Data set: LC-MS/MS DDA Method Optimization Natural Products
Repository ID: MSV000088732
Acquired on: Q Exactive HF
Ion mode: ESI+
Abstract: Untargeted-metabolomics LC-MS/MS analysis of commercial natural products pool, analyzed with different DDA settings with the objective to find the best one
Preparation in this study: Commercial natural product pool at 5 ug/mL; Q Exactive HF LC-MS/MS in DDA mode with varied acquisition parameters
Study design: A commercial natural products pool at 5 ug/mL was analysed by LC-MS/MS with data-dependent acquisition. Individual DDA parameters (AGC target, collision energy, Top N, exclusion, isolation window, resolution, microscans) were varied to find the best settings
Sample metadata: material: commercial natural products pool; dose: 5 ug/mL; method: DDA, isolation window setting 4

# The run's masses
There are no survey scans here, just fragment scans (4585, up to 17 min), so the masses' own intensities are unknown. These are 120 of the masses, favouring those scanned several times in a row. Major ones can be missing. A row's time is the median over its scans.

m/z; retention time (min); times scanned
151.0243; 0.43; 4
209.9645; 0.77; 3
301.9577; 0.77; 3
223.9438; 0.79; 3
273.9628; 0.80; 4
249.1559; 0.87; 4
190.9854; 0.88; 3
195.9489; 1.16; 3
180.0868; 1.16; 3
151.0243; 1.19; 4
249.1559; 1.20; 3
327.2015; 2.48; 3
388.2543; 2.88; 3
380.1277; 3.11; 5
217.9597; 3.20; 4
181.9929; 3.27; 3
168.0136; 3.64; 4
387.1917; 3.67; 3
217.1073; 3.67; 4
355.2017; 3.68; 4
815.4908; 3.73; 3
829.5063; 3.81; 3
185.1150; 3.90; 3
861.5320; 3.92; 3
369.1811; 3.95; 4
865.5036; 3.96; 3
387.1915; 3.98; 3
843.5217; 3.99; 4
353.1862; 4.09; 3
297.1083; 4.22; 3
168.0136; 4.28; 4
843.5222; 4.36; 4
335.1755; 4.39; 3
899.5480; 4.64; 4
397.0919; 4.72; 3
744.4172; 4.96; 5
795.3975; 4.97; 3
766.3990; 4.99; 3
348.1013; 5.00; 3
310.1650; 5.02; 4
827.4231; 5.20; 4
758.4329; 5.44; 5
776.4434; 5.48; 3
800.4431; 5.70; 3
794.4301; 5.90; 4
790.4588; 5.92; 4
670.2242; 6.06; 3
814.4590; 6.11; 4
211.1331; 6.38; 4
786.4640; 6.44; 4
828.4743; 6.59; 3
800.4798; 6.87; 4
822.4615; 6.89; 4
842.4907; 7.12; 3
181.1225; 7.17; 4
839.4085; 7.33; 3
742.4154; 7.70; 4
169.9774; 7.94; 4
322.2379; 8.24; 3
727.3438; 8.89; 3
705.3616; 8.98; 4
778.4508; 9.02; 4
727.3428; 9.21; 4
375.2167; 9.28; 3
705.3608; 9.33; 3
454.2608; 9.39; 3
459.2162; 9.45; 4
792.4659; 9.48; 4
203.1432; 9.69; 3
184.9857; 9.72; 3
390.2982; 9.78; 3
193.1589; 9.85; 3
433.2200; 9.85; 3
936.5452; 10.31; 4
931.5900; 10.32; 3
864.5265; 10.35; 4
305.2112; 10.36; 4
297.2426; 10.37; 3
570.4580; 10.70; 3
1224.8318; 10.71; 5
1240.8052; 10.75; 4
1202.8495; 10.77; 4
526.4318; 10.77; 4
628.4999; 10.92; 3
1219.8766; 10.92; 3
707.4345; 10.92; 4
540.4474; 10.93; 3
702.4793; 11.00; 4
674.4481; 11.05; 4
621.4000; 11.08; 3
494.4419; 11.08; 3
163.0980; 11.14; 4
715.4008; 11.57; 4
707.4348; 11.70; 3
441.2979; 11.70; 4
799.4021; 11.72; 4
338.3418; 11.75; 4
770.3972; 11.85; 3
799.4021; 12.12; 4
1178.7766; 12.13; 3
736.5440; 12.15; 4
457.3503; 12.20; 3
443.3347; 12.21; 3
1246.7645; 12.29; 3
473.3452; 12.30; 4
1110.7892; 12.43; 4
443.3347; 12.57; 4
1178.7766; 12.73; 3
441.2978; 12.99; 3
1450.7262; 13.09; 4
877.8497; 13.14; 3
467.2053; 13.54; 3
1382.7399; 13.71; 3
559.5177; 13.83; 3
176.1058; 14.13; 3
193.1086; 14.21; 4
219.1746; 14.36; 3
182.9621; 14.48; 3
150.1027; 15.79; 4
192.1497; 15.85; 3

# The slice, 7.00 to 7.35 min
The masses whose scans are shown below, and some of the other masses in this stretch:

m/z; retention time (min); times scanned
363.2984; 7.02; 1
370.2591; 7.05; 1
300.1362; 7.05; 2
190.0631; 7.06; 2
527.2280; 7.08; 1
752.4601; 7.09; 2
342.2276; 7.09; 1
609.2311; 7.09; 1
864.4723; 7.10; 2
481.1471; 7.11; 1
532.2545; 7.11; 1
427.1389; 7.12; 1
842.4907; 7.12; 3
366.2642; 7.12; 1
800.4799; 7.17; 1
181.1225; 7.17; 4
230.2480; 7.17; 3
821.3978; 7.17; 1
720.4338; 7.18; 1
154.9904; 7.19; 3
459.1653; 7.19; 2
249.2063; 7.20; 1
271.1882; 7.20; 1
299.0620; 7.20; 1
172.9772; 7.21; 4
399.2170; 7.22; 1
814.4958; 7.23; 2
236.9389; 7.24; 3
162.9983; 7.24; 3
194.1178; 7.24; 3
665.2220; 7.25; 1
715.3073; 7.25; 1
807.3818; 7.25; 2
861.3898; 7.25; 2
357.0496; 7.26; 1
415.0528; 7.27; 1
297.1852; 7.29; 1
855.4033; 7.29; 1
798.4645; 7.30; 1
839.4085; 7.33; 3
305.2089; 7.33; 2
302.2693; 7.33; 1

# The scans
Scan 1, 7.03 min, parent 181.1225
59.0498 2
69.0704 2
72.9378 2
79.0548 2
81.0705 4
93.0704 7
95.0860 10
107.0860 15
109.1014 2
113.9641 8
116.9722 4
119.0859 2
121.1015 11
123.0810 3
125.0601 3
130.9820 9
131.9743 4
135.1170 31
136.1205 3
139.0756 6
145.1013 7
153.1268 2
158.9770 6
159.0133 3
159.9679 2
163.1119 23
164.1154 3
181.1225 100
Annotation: Likely Dihydroactinidiolide, CC1(C)CCCC2(C)OC(=O)C=C12 (C11H16O2, [M+H]+).
Chance of each structure for C11H16O2 [M+H]+:
- Dihydroactinidiolide, CC1(C)CCCC2(C)OC(=O)C=C12, p=80%
- none of these, p=20%
Peaks:
- 59.0498: C3H7O+
- 69.0704: C5H9+
- 79.0548: C6H7+
- 81.0705: C6H9+
- 93.0704: C7H9+ (loss of C4H8O2)
- 95.0860: C7H11+ (loss of C4H6O2)
- 107.0860: C8H11+ (loss of C3H6O2)
- 109.1014: C8H13+ (loss of C3H4O2)
- 119.0859: C9H11+ (loss of C2H6O2)
- 121.1015: C9H13+ (loss of C2H4O2)
- 123.0810: C8H11O+ (loss of C3H6O)
- 125.0601: C7H9O2+ (loss of C4H8)
- 135.1170: C10H15+ (loss of CH2O2)
- 139.0756: C8H11O2+ (loss of C3H6)
- 145.1013: C11H13+ (loss of 2 H2O)
- 153.1268: C10H17O+ (loss of CO)
- 163.1119: C11H15O+ (loss of H2O)
- 181.1225: precursor

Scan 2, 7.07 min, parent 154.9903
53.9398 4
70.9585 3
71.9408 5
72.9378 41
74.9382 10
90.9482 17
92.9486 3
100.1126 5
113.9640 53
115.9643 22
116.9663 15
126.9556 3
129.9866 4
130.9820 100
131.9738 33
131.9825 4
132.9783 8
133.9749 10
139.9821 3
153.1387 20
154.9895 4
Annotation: Likely inorganic or metal-containing ion.

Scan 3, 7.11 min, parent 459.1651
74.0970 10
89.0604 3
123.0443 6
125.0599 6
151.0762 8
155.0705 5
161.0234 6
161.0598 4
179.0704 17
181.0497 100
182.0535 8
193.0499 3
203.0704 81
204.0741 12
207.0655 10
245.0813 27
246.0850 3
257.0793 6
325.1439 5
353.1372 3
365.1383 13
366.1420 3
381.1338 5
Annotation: Best ion formula, uncertain: C24H27O9+.
Peaks:
- 123.0443: C7H7O2+
- 125.0599: C7H9O2+
- 151.0762: C9H11O2+
- 155.0705: C8H11O3+
- 161.0234: C9H5O3+
- 179.0704: C10H11O3+
- 181.0497: C9H9O4+
- 203.0704: C12H11O3+
- 207.0655: C11H11O4+
- 245.0813: C14H13O4+
- 325.1439: C20H21O4+
- 365.1383: C22H21O5+ (loss of C2H6O4)
- 381.1338: C22H21O6+ (loss of C2H6O3)

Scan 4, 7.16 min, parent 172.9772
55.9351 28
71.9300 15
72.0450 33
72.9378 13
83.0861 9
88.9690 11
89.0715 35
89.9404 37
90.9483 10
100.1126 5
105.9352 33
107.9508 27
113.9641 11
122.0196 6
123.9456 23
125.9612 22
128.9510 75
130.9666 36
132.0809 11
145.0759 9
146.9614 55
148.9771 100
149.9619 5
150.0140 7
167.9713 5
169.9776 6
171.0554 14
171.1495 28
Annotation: Likely inorganic or metal-containing ion.

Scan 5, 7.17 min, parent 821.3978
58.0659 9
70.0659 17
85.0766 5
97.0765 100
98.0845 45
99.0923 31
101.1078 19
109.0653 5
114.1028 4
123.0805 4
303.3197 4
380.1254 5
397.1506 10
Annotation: [M+H]+ of C43H56N4O12; best candidate, uncertain: COC1C=COC2(C)Oc3c(C)c(O)c4c(c3C2=O)C(=O)C(C=NN2CCN(C)CC2)=C(NC(=O)C(C)=CC=CC(C)C(O)C(C)C(O)C(C)C(OC(C)=O)C1C)C4=O. Class: Naphthofurans.
Chance of each structure for C43H56N4O12 [M+H]+:
- COC1C=COC2(C)Oc3c(C)c(O)c4c(c3C2=O)C(=O)C(C=NN2CCN(C)CC2)=C(NC(=O)C(C)=CC=CC(C)C(O)C(C)C(O)C(C)C(OC(C)=O)C1C)C4=O, p=64%
- none of these, p=36%
Peaks:
- 58.0659: C3H8N+
- 70.0659: C4H8N+
- 85.0766: C4H9N2+
- 97.0765: C5H9N2+
- 99.0923: C5H11N2+
- 101.1078: C5H13N2+
- 109.0653: C7H9O+
- 114.1028: C5H12N3+
- 380.1254: C20H18N3O5+

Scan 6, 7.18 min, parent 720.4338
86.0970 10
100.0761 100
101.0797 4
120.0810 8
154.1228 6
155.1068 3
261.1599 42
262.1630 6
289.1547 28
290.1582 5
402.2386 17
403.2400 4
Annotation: Likely Carfilzomib, CC(C)CC(NC(=O)C(CCc1ccccc1)NC(=O)CN1CCOCC1)C(=O)NC(Cc1ccccc1)C(=O)NC(CC(C)C)C(=O)C1(C)CO1 or a close isomer (C40H57N5O7, [M+H]+). Class: Polypeptides.
Peaks:
- 86.0970: C5H12N+
- 100.0761: C5H10NO+
- 120.0810: C8H10N+
- 154.1228: C9H16NO+
- 261.1599: C15H21N2O2+
- 289.1547: C16H21N2O3+
- 402.2386: C22H32N3O4+

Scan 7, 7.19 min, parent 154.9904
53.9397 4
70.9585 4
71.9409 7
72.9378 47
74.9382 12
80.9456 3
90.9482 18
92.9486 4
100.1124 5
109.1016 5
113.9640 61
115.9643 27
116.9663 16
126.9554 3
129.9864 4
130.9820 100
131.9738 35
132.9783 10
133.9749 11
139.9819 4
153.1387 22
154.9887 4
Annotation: Likely inorganic or metal-containing ion.

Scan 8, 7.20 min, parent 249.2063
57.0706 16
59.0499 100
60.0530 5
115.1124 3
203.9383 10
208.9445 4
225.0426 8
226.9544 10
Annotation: Ion C13H29O4+, likely [M+H]+ of C13H28O4; structure open. Class: Organooxygen compounds. A better scan would help confirm this.
Chance of each structure for C13H28O4 [M+H]+:
- Tri(propylene glycol) butyl ether, CCCCOCC(C)OCC(C)OCC(C)O, p=10%
- Tripropylene glycol butyl ether, CCCCOC(CC)OC(C)COC(O)CC, p=6%
- 1-[1-(2-butoxypropoxy)propan-2-yloxy]propan-2-ol, CCCCOC(C)COCC(C)OCC(C)O, p=4%
- none of these, p=80%
Peaks:
- 57.0706: C4H9+
- 59.0499: C3H7O+

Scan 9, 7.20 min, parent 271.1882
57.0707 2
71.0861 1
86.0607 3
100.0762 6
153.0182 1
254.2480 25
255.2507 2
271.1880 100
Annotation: Comes out with scan 8, and together they fit one molecule, C13H28O4, as [M+H]+ there and [M+Na]+ here. So this ion is probably C13H28NaO4+.

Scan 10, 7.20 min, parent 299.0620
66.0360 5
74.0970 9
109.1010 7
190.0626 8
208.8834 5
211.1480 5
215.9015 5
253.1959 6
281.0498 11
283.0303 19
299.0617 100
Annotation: By mass alone: 74.0970 C4H12N+. No confident formula. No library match.

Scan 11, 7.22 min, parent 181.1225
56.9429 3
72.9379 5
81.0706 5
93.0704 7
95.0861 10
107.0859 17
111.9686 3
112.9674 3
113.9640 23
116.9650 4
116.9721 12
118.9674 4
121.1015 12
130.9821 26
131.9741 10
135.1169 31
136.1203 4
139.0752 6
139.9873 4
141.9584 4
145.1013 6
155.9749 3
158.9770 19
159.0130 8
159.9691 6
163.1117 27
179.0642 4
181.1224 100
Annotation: Ion C11H17O2+, likely [M+H]+ of C11H16O2; structure open.

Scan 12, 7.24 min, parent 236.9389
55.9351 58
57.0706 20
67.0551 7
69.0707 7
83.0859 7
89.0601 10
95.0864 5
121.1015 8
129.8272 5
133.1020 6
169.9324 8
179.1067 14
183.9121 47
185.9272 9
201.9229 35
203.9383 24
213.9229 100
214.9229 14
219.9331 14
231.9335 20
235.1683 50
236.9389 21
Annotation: Likely inorganic or metal-containing ion.

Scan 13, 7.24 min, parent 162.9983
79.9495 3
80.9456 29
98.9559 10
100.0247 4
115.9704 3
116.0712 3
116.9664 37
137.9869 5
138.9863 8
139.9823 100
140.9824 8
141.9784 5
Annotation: Likely inorganic or metal-containing ion.

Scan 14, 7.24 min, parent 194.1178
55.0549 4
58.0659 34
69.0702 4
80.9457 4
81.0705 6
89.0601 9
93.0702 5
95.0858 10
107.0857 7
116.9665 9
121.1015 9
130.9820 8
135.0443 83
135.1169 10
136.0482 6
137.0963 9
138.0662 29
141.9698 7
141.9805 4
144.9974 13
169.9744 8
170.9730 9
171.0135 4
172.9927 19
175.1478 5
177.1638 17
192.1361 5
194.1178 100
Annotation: Ion C11H16NO2+, likely [M+H]+ of C11H15NO2; structure open.
Chance of each structure for C11H15NO2 [M+H]+:
- 1,3-Benzodioxolylbutanamine, CCC(N)Cc1ccc2c(c1)OCO2, p=15%
- CNC(C)Cc1cccc(C(=O)O)c1 (in silico), p=3%
- none of these, p=82%
Peaks:
- 55.0549: C4H7+
- 58.0659: C3H8N+
- 69.0702: C5H9+
- 81.0705: C6H9+
- 93.0702: C7H9+
- 95.0858: C7H11+ (loss of C4H5NO2)
- 107.0857: C8H11+ (loss of C3H5NO2)
- 121.1015: C9H13+ (loss of C2H3NO2)
- 135.0443: C8H7O2+ (loss of C3H9N)
- 135.1169: C10H15+ (loss of CHNO2)
- 137.0963: C9H13O+ (loss of C2H3NO)
- 194.1178: precursor

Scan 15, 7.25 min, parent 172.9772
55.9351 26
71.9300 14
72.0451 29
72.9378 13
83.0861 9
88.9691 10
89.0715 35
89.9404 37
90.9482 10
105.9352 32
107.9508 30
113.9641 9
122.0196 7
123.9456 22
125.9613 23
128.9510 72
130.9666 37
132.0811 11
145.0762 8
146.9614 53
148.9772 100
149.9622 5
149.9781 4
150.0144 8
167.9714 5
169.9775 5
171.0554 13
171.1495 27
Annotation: Likely inorganic or metal-containing ion.

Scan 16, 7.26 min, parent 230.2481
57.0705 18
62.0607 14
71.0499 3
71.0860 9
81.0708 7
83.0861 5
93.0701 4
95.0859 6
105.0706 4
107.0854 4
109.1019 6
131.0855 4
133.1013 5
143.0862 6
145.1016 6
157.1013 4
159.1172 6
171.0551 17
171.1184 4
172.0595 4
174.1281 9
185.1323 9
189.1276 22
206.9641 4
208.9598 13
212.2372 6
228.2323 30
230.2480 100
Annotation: Ion C14H32NO+, likely [M+H]+ of C14H31NO; structure open.

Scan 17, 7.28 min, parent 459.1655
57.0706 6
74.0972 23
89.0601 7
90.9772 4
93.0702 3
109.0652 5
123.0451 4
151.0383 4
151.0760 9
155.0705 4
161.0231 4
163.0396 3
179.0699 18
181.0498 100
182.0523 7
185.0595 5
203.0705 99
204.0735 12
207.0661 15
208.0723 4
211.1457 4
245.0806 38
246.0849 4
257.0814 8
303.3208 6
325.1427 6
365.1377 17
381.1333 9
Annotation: Best ion formula, uncertain: C24H27O9+.
Peaks:
- 57.0706: C4H9+
- 89.0601: C4H9O2+
- 109.0652: C7H9O+
- 151.0760: C9H11O2+
- 161.0231: C9H5O3+
- 179.0699: C10H11O3+
- 181.0498: C9H9O4+
- 185.0595: C12H9O2+
- 203.0705: C12H11O3+
- 207.0661: C11H11O4+
- 245.0806: C14H13O4+
- 257.0814: C15H13O4+
- 381.1333: C22H21O6+ (loss of C2H6O3)

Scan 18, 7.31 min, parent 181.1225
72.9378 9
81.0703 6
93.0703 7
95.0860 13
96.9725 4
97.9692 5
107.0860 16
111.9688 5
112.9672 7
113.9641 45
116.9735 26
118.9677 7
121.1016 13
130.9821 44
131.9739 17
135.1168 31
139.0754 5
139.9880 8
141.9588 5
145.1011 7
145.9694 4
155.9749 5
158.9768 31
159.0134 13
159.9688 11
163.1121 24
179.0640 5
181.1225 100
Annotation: Ion C11H17O2+, likely [M+H]+ of C11H16O2; structure open.

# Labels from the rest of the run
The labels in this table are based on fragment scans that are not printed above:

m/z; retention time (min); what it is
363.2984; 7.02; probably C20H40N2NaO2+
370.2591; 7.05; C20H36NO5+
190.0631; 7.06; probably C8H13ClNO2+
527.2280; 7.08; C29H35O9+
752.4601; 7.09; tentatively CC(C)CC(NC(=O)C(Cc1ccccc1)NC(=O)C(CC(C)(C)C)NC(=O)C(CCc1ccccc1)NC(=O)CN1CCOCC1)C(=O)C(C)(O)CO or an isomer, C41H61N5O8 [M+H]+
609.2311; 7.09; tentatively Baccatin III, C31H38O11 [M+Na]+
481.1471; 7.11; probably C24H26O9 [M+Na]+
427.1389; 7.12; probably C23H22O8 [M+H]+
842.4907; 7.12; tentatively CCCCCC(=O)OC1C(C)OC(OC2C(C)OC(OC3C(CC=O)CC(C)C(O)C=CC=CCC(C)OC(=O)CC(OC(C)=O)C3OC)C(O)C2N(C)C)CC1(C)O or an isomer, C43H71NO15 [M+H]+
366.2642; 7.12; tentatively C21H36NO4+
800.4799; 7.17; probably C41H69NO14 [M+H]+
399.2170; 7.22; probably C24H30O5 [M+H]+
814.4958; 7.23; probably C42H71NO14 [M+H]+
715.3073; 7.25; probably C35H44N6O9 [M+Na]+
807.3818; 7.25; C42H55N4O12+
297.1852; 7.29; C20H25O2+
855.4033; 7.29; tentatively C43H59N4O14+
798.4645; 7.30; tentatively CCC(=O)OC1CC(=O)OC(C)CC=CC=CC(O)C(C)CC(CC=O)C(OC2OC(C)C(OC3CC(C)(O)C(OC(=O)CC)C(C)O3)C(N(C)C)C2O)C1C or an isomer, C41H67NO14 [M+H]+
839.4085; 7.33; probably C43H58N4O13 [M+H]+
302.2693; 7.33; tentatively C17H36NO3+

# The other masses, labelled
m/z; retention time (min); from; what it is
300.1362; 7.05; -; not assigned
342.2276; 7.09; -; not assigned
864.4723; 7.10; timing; probably [M+Na]+ of the molecule that gives 842.4907 (C43H71NO15)
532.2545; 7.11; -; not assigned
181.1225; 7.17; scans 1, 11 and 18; likely Dihydroactinidiolide, C11H16O2 [M+H]+
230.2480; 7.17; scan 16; probably C14H31NO [M+H]+
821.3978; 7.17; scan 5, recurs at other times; tentatively COC1C=COC2(C)Oc3c(C)c(O)c4c(c3C2=O)C(=O)C(C=NN2CCN(C)CC2)=C(NC(=O)C(C)=CC=CC(C)C(O)C(C)C(O)C(C)C(OC(C)=O)C1C)C4=O, C43H56N4O12 [M+H]+ (perhaps background, or a peak's tail)
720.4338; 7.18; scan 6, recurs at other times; likely Carfilzomib or an isomer, C40H57N5O7 [M+H]+ (perhaps background, or a peak's tail)
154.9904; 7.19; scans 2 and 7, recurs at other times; probably an inorganic or metal-containing ion (perhaps background, or a peak's tail)
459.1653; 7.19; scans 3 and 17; tentatively C24H27O9+
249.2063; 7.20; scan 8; probably C13H28O4 [M+H]+
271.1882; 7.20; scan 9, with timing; probably [M+Na]+ of the molecule that gives 249.2063 (C13H28O4)
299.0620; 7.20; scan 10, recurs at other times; not assigned (perhaps background, or a peak's tail)
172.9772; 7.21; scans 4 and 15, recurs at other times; probably an inorganic or metal-containing ion (perhaps background, or a peak's tail)
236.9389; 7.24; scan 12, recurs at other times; probably an inorganic or metal-containing ion (perhaps background, or a peak's tail)
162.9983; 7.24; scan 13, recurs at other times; probably an inorganic or metal-containing ion (perhaps background, or a peak's tail)
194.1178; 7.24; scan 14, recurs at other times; probably C11H15NO2 [M+H]+ (perhaps background, or a peak's tail)
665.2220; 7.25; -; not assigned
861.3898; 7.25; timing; probably [M+Na]+ of the molecule that gives 839.4085 (C43H58N4O13)
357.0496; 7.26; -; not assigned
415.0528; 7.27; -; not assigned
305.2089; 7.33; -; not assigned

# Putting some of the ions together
- At 7.12 min, 2 masses probably come from one molecule, tentatively CCCCCC(=O)OC1C(C)OC(OC2C(C)OC(OC3C(CC=O)CC(C)C(O)C=CC=CCC(C)OC(=O)CC(OC(C)=O)C3OC)C(O)C2N(C)C)CC1(C)O or an isomer (C43H71NO15): 842.4907 [M+H]+ and 864.4723 [M+Na]+.
- At 7.20 min, 2 masses probably come from one molecule, C13H28O4: 249.2063 [M+H]+ and 271.1882 [M+Na]+.
- At 7.33 min, 2 masses probably come from one molecule, C43H58N4O13: 839.4085 [M+H]+ and 861.3898 [M+Na]+.